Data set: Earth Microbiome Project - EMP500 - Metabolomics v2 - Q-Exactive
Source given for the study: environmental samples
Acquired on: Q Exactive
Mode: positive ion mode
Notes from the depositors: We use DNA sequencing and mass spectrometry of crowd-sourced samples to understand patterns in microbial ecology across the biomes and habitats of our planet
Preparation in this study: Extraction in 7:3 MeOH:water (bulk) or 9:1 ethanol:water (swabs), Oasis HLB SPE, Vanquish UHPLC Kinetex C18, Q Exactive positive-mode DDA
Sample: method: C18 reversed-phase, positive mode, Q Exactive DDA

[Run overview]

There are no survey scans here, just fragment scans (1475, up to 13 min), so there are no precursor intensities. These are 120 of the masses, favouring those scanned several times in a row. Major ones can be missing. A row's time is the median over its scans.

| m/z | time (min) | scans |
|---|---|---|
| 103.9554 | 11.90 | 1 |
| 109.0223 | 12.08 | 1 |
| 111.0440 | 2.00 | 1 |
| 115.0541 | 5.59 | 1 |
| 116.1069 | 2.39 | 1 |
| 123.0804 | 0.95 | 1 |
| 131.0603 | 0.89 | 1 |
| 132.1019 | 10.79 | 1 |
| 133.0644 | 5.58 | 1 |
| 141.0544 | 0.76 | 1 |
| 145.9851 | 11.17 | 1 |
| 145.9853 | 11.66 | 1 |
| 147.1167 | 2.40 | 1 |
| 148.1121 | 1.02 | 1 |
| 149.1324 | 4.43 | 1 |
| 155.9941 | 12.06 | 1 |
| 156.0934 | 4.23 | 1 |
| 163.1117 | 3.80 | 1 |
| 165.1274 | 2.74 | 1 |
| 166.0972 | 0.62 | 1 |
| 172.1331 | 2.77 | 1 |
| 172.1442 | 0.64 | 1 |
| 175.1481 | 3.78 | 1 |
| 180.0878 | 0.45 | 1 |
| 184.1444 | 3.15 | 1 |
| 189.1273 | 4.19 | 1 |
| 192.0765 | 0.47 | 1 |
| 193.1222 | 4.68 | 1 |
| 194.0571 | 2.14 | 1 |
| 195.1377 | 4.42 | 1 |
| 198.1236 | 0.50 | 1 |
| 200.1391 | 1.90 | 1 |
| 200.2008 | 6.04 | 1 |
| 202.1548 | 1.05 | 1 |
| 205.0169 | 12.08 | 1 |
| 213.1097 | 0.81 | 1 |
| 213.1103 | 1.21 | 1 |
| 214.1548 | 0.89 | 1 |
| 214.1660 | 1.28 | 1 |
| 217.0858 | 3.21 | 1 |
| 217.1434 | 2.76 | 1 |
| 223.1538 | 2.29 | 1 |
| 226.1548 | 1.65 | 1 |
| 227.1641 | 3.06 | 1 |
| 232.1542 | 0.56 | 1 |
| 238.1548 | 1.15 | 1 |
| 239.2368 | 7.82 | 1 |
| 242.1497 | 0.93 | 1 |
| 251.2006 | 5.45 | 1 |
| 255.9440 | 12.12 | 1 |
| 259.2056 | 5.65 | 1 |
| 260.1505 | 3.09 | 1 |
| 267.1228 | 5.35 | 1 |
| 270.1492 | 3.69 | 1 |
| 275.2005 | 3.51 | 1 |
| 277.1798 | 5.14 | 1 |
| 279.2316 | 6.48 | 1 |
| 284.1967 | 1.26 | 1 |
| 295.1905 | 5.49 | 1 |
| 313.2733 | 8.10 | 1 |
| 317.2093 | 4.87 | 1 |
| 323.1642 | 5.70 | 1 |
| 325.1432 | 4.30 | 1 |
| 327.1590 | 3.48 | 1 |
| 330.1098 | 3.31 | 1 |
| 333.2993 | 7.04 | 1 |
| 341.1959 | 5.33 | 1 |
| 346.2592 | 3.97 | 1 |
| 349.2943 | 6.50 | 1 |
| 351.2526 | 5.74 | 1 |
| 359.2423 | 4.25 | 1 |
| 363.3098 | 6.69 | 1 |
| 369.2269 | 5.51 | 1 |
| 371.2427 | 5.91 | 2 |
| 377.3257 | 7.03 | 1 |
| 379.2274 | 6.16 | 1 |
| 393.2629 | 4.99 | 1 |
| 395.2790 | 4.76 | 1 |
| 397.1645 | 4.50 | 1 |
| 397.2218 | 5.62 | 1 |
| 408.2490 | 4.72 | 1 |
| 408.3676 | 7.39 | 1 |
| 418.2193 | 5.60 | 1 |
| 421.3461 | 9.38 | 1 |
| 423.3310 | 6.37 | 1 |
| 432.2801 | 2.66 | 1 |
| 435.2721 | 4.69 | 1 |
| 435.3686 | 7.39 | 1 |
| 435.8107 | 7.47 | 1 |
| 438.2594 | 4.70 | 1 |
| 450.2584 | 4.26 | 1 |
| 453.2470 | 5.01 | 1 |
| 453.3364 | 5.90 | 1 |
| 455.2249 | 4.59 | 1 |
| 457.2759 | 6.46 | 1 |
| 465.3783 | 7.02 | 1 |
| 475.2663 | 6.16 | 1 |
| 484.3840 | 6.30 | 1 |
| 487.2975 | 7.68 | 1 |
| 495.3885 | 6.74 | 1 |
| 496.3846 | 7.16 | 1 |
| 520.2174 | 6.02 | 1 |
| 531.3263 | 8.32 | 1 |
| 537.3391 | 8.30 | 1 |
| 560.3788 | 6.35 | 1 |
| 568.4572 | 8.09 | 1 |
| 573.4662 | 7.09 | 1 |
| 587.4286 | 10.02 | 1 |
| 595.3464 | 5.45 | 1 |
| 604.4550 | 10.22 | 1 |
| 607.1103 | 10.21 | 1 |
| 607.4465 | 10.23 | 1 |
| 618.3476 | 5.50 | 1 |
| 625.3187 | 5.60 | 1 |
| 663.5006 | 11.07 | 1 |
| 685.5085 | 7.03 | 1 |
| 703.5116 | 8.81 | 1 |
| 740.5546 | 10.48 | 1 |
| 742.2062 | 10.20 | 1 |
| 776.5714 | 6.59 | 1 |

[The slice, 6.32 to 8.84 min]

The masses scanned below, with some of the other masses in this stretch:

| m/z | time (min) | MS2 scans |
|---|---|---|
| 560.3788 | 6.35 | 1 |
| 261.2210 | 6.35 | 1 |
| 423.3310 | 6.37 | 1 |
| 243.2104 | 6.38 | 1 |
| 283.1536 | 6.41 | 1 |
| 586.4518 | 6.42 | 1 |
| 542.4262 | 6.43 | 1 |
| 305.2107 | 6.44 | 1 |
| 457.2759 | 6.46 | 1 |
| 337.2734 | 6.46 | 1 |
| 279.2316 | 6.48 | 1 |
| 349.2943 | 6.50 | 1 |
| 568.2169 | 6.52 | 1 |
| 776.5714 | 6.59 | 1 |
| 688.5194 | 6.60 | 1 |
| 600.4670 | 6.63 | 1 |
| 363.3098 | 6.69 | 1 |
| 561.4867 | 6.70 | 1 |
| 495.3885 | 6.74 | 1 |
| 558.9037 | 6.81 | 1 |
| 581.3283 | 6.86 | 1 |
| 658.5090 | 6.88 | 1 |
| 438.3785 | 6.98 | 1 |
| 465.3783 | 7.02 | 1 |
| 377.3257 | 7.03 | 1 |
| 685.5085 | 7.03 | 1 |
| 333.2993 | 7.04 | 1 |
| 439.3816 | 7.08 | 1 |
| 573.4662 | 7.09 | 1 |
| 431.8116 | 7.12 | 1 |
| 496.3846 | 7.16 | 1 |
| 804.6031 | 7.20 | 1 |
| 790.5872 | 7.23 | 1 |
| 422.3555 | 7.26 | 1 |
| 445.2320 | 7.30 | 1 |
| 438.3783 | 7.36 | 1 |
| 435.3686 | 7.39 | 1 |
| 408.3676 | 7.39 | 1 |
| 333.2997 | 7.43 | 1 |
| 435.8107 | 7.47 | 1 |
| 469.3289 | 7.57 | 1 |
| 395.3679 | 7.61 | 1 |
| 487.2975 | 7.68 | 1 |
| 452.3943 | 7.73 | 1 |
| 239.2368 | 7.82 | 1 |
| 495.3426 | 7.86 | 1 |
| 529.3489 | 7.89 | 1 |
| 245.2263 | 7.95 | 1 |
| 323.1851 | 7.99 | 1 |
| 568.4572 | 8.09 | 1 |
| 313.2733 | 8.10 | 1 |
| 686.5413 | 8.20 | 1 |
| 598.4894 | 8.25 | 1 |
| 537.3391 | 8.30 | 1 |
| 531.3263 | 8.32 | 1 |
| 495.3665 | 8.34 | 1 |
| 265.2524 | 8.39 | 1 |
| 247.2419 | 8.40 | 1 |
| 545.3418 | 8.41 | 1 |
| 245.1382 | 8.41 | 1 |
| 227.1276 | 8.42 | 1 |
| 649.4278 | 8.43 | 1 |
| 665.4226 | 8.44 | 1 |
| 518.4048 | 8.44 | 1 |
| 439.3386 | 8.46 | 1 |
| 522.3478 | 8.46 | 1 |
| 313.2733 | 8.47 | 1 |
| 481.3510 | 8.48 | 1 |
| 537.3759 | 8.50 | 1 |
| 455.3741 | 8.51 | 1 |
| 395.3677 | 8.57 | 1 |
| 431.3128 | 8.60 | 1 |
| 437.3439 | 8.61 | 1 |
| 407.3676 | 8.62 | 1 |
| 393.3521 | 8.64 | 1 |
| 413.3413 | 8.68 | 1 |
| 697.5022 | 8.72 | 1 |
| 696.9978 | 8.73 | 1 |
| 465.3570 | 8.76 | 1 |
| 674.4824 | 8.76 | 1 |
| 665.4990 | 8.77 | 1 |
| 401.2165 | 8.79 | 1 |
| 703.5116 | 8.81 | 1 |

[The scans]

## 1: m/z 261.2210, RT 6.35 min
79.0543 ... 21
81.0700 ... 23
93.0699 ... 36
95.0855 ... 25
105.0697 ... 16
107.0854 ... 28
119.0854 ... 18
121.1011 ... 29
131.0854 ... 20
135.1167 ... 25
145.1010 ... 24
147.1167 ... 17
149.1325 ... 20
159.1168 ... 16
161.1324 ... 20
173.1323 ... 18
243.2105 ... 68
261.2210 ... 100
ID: Neutral losses: H2O to 243.2105. Assigned product ions: 243.2105 C18H27+, 121.1011 C9H13+, 93.0699 C7H9+. Tentatively the lipid FA 18:3 (C18H30O2, [M+H-H2O]+). (p = 0.54)

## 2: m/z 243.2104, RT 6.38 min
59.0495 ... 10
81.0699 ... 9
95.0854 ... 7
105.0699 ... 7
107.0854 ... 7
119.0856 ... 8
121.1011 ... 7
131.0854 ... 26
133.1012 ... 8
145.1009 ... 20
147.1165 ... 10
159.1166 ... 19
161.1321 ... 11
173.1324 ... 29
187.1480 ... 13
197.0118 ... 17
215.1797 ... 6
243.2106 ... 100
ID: Elutes with scan 1, and the two masses fit one molecule, C18H30O2, as [M+H-H2O]+ there and [M+H-2H2O]+ here. The ion is then C18H27+.
Chance of each structure for C18H28O [M+H-H2O]+:
CCC=CCC=CCC=CC=CC(O)CC=CCC (in silico): 4%
CCC=CCC=CC=CC(O)CC=CCC=CCC (in silico): 3%
CCC=CCC=CCC=CCC=CC=CC(O)CC (in silico): 3%
other: 90%

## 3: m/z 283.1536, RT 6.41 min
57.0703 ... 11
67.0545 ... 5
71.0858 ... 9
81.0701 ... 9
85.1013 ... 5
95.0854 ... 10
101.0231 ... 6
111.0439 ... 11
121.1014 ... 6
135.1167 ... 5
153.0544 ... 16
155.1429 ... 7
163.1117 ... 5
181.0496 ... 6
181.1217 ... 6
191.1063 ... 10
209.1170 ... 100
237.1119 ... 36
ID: Fragments: 237.1119 C13H17O4+, 209.1170 C12H17O3+, 153.0544 C8H9O3+. Ion formula probably C15H23O5+. (p = 0.86)

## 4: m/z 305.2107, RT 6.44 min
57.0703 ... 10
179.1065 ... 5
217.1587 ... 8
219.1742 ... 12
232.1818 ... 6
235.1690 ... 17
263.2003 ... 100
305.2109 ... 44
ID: Composition C19H29O3+; not identified further. (p = 1.00)

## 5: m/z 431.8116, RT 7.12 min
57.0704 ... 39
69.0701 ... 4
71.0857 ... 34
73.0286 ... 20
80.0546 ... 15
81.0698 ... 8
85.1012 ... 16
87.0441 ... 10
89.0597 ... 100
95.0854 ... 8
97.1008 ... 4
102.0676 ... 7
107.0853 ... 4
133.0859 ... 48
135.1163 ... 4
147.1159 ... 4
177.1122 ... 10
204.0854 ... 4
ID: Fragments with one fitting formula: 133.0859 C6H13O3+, 89.0597 C4H9O2+, 73.0286 C3H5O2+, 71.0857 C5H11+, 57.0704 C4H9+. Often a marker: 133.0859 (polyethylene glycol unit), 89.0597 (polyethylene glycol unit); isomers are possible. No confident formula. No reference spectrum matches.

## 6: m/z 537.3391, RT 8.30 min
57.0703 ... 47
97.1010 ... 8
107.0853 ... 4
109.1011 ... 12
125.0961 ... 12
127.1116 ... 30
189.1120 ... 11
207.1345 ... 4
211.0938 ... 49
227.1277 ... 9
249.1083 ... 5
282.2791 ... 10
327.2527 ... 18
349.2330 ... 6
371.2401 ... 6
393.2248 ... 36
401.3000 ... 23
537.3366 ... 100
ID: Ion formula probably C28H50NaO8+.

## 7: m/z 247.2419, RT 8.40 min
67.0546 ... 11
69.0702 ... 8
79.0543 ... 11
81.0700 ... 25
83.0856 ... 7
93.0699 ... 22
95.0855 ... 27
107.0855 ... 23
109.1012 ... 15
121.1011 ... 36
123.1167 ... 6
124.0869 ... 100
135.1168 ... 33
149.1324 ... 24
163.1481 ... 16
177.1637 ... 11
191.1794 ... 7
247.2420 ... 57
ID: Composition C18H31+; not identified further. (p = 1.00).
Chance of each structure:
octadeca-7,9,12-trien-6-ol, CCCCCC=CCC=CC=CC(O)CCCCC as [M+H-H2O]+: 16%
octadeca-9,12,15-trien-8-ol, CCC=CCC=CCC=CC(O)CCCCCCC as [M+H-H2O]+: 8%
octadeca-3,6,9,12-tetraene, CCC=CCC=CCC=CCC=CCCCCC as [M+H]+: 6%
other: 70%

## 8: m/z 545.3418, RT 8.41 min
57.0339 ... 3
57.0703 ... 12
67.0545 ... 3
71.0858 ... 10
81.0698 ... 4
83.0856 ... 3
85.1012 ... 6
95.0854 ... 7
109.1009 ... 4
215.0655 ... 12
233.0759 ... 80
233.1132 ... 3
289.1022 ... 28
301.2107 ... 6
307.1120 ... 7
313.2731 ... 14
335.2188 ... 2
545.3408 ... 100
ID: Fragments with one fitting formula: 95.0854 C7H11+, 85.1012 C6H13+, 81.0698 C6H9+, 71.0858 C5H11+, 57.0703 C4H9+. No confident formula. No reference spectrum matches.

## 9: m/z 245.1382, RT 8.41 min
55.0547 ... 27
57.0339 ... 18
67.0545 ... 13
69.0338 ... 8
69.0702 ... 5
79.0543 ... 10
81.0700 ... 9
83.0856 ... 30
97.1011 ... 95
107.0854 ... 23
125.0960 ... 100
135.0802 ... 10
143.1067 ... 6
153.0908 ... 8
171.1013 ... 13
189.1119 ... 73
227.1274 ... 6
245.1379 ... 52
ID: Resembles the [M+H]+ spectrum of Diethyl 2-methyl-3-oxosuccinate (CCOC(=O)C(=O)C(C)C(=O)OCC, m/z 203.0914); the precursor differs by +C3H6. That gives C12H20O5 ([M+H]+). The link is tentative.

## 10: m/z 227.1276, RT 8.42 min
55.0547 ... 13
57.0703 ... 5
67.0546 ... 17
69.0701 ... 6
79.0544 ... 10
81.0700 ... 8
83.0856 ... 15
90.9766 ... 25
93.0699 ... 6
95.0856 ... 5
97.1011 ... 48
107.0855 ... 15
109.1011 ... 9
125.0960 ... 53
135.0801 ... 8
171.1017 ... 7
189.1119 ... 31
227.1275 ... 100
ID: Assigned ions: 189.1119 C9H17O4+, 125.0960 C8H13O+, 97.1011 C7H13+. Composition C12H19O4+; not identified further. (p = 0.99)

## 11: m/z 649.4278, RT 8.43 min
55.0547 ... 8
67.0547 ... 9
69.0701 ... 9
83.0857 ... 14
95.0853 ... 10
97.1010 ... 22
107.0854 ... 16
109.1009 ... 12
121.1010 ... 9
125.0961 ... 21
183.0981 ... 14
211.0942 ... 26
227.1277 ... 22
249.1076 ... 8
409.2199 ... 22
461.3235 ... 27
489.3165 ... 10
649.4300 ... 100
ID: Fragments with one fitting formula: 125.0961 C8H13O+, 109.1009 C8H13+, 107.0854 C8H11+, 97.1010 C7H13+, 83.0857 C6H11+. No confident formula. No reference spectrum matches.

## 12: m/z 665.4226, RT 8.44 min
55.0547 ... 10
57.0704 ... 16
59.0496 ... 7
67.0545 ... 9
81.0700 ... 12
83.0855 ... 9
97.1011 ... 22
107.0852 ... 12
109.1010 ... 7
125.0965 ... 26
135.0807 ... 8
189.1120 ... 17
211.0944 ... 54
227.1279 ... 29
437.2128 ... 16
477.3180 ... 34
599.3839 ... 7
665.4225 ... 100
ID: Ion formula probably C35H62NaO10+.

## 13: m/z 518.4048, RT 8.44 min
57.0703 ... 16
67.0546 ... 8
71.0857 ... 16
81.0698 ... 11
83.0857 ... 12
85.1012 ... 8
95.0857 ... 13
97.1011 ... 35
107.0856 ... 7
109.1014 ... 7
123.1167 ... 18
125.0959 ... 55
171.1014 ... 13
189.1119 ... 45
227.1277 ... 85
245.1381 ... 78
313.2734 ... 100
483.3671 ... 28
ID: Neutral losses: H2O + NH3 to 483.3671. Ion formula probably C28H56NO7+.

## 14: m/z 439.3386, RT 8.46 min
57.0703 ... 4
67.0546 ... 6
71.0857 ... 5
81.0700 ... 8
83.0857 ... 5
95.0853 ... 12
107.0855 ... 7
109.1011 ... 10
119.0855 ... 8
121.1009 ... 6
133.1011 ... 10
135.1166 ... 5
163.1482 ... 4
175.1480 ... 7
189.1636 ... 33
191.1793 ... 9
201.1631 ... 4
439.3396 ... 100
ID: Fragments with one fitting formula: 133.1011 C10H13+, 119.0855 C9H11+, 109.1011 C8H13+, 95.0853 C7H11+, 81.0700 C6H9+. Tentative formulas, best first: C30H47S+ 0.82. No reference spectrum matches.

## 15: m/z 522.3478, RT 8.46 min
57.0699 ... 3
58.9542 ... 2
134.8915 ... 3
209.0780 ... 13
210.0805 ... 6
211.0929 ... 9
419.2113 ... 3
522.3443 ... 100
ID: Ion formula probably C28H50NaO7+. The selected precursor is its M+1 isotope peak.

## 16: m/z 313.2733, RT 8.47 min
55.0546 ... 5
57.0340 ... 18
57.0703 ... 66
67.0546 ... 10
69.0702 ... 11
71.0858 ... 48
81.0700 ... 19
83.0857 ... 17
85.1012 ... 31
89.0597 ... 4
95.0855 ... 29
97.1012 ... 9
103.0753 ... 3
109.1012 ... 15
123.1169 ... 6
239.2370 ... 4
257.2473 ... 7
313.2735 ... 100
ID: Fragments: 85.1012 C6H13+, 71.0858 C5H11+, 57.0703 C4H9+. Composition C19H37O3+; not identified further. (p = 1.00) Likely class: Glycerolipids.

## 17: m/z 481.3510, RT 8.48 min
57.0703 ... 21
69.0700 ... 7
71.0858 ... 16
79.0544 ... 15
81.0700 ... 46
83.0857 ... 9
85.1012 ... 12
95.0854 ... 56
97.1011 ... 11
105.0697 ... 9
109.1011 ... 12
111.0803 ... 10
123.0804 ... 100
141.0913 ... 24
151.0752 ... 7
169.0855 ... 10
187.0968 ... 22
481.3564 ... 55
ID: Fragments with one fitting formula: 141.0913 C8H13O2+, 123.0804 C8H11O+, 95.0854 C7H11+, 81.0700 C6H9+, 57.0703 C4H9+. Tentative formulas, best first: C28H49O6+ 0.51. If right, neutral C28H48O6, [M+H]+. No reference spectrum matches.

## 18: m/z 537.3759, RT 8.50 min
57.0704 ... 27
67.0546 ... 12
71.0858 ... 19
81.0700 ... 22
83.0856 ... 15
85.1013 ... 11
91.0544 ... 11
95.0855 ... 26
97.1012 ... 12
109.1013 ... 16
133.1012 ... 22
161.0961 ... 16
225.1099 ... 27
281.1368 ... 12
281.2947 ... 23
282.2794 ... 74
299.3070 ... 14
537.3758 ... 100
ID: Fragments with one fitting formula: 133.1012 C10H13+, 109.1013 C8H13+, 95.0855 C7H11+, 81.0700 C6H9+, 71.0858 C5H11+. No confident formula. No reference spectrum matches.

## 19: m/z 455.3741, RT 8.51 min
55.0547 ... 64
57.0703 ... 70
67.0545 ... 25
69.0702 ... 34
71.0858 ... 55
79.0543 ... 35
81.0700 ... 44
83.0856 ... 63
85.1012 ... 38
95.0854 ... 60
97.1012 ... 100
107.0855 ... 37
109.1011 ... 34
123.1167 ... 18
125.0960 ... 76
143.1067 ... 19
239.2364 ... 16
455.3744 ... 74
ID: Peaks explained: 125.0960 C8H13O+, 97.1012 C7H13+. Ion formula probably C27H51O5+. (p = 0.88) Likely class: Glycerolipids.

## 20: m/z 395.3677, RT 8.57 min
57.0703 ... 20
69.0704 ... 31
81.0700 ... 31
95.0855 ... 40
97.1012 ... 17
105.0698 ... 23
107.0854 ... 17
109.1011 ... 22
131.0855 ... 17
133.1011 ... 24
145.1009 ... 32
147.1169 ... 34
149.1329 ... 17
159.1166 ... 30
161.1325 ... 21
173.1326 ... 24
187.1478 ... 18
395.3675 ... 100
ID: Fragments: 159.1166 C12H15+, 147.1169 C11H15+, 145.1009 C11H13+, 95.0855 C7H11+, 81.0700 C6H9+, 69.0704 C5H9+. Ion C29H47+, likely [M+H-2H2O]+ of C29H50O2; structure open. (p = 0.86) Likely class: Steroids and steroid derivatives.

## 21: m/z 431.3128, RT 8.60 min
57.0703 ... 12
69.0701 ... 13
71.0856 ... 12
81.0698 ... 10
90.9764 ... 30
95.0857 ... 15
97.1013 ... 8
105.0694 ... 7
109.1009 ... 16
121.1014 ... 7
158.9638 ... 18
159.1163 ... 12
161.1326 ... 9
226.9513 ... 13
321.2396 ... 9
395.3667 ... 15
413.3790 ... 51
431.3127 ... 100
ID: Composition C25H44NaO4+; not identified further. This ion alone may not settle the call. (p = 0.96)

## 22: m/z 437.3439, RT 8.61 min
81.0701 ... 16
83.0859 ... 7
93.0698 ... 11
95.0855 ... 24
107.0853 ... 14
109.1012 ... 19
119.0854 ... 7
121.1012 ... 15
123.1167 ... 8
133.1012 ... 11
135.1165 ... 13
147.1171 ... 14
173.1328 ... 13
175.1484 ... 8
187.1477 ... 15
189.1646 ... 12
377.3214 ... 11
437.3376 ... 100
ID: Fragments with one fitting formula: 121.1012 C9H13+, 109.1012 C8H13+, 107.0853 C8H11+, 95.0855 C7H11+, 81.0701 C6H9+. No confident formula. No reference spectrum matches.

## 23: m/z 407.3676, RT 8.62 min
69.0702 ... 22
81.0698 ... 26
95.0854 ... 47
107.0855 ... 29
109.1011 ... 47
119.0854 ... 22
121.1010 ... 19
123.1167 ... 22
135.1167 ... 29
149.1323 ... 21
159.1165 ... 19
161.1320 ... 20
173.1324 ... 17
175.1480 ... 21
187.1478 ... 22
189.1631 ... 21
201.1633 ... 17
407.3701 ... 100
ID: Tentative formulas, best first: C30H47+ 0.79. Assuming C30H47+: fragment formulas: 135.1167 C10H15+, 109.1011 C8H13+, 107.0855 C8H11+, 95.0854 C7H11+. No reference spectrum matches.

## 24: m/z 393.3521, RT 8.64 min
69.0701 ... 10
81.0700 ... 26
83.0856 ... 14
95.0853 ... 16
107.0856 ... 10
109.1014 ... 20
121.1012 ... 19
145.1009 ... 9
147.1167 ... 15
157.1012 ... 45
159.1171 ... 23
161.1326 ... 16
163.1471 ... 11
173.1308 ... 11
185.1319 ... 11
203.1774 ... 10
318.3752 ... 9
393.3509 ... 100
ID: Ion formula probably C29H45+. This ion alone may not settle the call. (p = 0.73)

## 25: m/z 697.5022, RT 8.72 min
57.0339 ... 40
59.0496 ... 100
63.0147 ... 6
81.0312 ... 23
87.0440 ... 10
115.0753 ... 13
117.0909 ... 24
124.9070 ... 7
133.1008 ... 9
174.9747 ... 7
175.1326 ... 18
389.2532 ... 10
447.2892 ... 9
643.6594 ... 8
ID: Fragments with one fitting formula: 117.0909 C6H13O2+, 115.0753 C6H11O2+, 87.0440 C4H7O2+, 59.0496 C3H7O+, 57.0339 C3H5O+. Tentative formulas, best first: C41H70NaO7+ 0.11. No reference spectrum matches.

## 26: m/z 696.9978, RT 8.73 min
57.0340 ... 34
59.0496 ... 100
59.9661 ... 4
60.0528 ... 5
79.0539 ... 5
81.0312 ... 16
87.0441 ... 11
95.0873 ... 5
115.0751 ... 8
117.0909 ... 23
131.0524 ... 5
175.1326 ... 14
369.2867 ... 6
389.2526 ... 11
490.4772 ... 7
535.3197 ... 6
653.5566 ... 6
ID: Fragments with one fitting formula: 117.0909 C6H13O2+, 115.0751 C6H11O2+, 87.0441 C4H7O2+, 59.0496 C3H7O+, 57.0340 C3H5O+. No confident formula. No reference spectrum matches.

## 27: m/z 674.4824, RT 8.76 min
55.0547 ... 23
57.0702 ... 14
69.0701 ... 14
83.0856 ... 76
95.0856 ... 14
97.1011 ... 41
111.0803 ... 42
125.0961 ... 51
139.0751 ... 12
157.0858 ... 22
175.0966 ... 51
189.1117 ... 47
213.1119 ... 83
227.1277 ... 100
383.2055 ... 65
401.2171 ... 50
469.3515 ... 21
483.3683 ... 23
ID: Assigned ions: 401.2171 C20H33O8+, 227.1277 C12H19O4+, 213.1119 C11H17O4+, 175.0966 C8H15O4+, 125.0961 C8H13O+, 83.0856 C6H11+. Ion formula probably C36H68NO10+.

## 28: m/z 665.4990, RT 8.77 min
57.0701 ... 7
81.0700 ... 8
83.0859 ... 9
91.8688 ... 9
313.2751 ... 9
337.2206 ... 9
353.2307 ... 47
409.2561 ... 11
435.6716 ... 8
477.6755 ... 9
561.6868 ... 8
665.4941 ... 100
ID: Fragments with one fitting formula: 83.0859 C6H11+, 81.0700 C6H9+, 57.0701 C4H9+. No confident formula. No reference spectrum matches.

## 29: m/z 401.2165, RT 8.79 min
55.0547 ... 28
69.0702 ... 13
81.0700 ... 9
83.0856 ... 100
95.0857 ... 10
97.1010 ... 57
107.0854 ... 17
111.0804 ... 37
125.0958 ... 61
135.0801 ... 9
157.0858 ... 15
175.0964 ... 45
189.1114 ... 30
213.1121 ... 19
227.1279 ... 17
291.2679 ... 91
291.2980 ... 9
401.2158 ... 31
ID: Ion formula probably C20H33O8+. (p = 0.70)

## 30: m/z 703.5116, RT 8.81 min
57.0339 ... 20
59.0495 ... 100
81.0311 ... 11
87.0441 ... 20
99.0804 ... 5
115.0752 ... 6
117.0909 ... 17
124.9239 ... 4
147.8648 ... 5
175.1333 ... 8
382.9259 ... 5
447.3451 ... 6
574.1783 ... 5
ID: Fragments with one fitting formula: 117.0909 C6H13O2+, 115.0752 C6H11O2+, 87.0441 C4H7O2+, 59.0495 C3H7O+, 57.0339 C3H5O+. Tentative formulas, best first: C40H72NaO8+ 0.19. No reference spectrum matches.

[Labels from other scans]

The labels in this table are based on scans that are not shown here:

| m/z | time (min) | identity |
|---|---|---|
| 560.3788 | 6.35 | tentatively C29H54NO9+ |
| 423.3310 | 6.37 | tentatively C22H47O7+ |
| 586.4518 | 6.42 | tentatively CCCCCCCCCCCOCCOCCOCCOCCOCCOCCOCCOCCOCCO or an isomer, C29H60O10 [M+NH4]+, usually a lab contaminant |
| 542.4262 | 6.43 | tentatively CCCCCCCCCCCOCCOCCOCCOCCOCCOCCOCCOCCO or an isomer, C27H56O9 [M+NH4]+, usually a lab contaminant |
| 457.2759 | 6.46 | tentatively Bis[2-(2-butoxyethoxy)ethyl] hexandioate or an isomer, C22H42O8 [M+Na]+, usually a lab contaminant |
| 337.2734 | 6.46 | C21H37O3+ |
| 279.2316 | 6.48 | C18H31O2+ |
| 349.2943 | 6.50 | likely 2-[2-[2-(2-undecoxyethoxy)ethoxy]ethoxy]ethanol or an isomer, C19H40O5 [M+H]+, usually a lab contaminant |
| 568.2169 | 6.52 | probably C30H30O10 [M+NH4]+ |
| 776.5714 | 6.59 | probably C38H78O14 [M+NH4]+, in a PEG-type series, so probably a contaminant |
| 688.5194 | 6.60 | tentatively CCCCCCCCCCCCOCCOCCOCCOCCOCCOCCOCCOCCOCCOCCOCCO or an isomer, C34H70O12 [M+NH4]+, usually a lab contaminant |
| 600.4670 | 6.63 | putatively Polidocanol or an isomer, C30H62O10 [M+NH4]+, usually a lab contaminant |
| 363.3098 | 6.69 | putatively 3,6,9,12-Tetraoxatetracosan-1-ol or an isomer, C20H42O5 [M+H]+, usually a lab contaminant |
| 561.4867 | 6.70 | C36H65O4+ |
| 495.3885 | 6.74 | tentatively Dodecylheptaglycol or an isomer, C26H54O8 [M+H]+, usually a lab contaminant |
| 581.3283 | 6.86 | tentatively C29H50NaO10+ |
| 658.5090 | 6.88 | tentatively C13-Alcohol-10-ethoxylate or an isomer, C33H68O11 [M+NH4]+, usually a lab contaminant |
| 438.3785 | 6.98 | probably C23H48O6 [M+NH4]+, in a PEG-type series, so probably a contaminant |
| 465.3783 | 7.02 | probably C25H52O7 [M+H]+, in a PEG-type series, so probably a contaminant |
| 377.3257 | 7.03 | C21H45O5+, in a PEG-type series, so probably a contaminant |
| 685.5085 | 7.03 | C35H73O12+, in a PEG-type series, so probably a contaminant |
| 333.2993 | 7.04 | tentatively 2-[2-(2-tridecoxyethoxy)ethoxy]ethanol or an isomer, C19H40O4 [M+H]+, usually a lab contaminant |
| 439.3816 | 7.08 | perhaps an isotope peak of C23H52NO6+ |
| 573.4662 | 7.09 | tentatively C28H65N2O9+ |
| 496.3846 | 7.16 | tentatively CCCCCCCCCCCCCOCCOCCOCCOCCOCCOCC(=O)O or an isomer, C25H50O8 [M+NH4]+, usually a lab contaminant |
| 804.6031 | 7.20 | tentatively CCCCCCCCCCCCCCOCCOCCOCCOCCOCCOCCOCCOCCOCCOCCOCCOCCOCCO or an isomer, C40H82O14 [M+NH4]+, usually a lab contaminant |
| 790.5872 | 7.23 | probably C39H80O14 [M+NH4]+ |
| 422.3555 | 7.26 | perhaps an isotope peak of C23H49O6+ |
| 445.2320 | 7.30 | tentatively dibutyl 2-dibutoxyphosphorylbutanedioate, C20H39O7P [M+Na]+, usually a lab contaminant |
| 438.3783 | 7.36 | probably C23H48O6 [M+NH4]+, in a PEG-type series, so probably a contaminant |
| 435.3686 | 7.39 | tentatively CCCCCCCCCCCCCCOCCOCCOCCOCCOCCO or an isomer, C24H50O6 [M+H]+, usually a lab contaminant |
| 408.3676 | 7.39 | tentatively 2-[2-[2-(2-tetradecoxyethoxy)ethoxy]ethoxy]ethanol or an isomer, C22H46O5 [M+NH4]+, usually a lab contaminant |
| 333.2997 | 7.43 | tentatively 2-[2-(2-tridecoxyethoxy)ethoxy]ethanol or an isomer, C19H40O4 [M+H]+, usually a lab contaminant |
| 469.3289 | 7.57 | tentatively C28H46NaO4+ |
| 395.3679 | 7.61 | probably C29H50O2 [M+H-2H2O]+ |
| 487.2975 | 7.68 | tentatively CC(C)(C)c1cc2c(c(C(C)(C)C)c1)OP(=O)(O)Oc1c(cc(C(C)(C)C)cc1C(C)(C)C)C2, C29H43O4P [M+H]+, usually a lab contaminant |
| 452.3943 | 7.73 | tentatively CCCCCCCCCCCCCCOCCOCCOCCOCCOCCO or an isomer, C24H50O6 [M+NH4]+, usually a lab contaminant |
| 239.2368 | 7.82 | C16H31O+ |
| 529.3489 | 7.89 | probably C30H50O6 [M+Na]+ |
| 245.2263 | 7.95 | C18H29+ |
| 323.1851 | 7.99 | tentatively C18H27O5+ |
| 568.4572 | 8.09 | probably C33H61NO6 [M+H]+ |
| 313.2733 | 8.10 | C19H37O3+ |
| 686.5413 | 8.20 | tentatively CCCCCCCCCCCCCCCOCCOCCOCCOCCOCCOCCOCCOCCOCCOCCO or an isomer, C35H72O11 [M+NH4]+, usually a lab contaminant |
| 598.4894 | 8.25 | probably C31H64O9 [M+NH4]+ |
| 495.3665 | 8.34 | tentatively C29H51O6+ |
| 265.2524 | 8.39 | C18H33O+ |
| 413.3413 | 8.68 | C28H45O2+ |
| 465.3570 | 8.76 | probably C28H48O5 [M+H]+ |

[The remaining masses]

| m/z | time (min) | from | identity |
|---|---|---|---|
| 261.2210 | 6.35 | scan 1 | tentatively FA 18:3, C18H30O2 [M+H-H2O]+ |
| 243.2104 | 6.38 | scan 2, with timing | probably [M+H-2H2O]+ of the molecule that gives 261.2210 (tentatively FA 18:3) |
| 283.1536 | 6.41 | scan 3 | tentatively C15H23O5+ |
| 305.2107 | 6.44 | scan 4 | C19H29O3+ |
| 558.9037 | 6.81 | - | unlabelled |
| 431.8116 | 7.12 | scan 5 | unlabelled |
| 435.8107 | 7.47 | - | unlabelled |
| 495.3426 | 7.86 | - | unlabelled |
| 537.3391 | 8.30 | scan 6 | tentatively C28H50NaO8+ |
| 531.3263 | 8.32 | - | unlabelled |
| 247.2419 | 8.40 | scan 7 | C18H31+ |
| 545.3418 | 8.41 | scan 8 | unlabelled |
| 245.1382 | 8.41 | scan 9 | probably C12H20O5 [M+H]+ |
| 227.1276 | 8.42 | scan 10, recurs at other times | C12H19O4+ (perhaps background, or a peak's tail) |
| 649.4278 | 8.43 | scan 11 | unlabelled |
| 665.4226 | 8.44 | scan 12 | tentatively C35H62NaO10+ |
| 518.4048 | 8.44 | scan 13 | tentatively C28H56NO7+ |
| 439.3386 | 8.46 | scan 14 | unlabelled |
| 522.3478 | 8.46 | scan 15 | perhaps an isotope peak of C28H50NaO7+ |
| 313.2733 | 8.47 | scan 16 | C19H37O3+ |
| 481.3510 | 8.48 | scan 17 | unlabelled |
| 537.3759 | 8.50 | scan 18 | unlabelled |
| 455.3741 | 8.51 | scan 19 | tentatively C27H51O5+ |
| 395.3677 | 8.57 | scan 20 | probably C29H50O2 [M+H-2H2O]+ |
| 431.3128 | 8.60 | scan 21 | probably C25H44NaO4+ |
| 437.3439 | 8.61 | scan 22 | unlabelled |
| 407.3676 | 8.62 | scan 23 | unlabelled |
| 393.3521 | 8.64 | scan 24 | tentatively C29H45+ |
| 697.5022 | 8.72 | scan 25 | unlabelled |
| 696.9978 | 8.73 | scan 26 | unlabelled |
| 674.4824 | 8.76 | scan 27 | tentatively C36H68NO10+ |
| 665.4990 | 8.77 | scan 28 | unlabelled |
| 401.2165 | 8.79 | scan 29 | tentatively C20H33O8+ |
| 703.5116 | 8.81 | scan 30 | unlabelled |

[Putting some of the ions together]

- At 6.35 min, 2 masses probably come from one molecule, tentatively FA 18:3 (C18H30O2): 261.2210 [M+H-H2O]+ and 243.2104 [M+H-2H2O]+.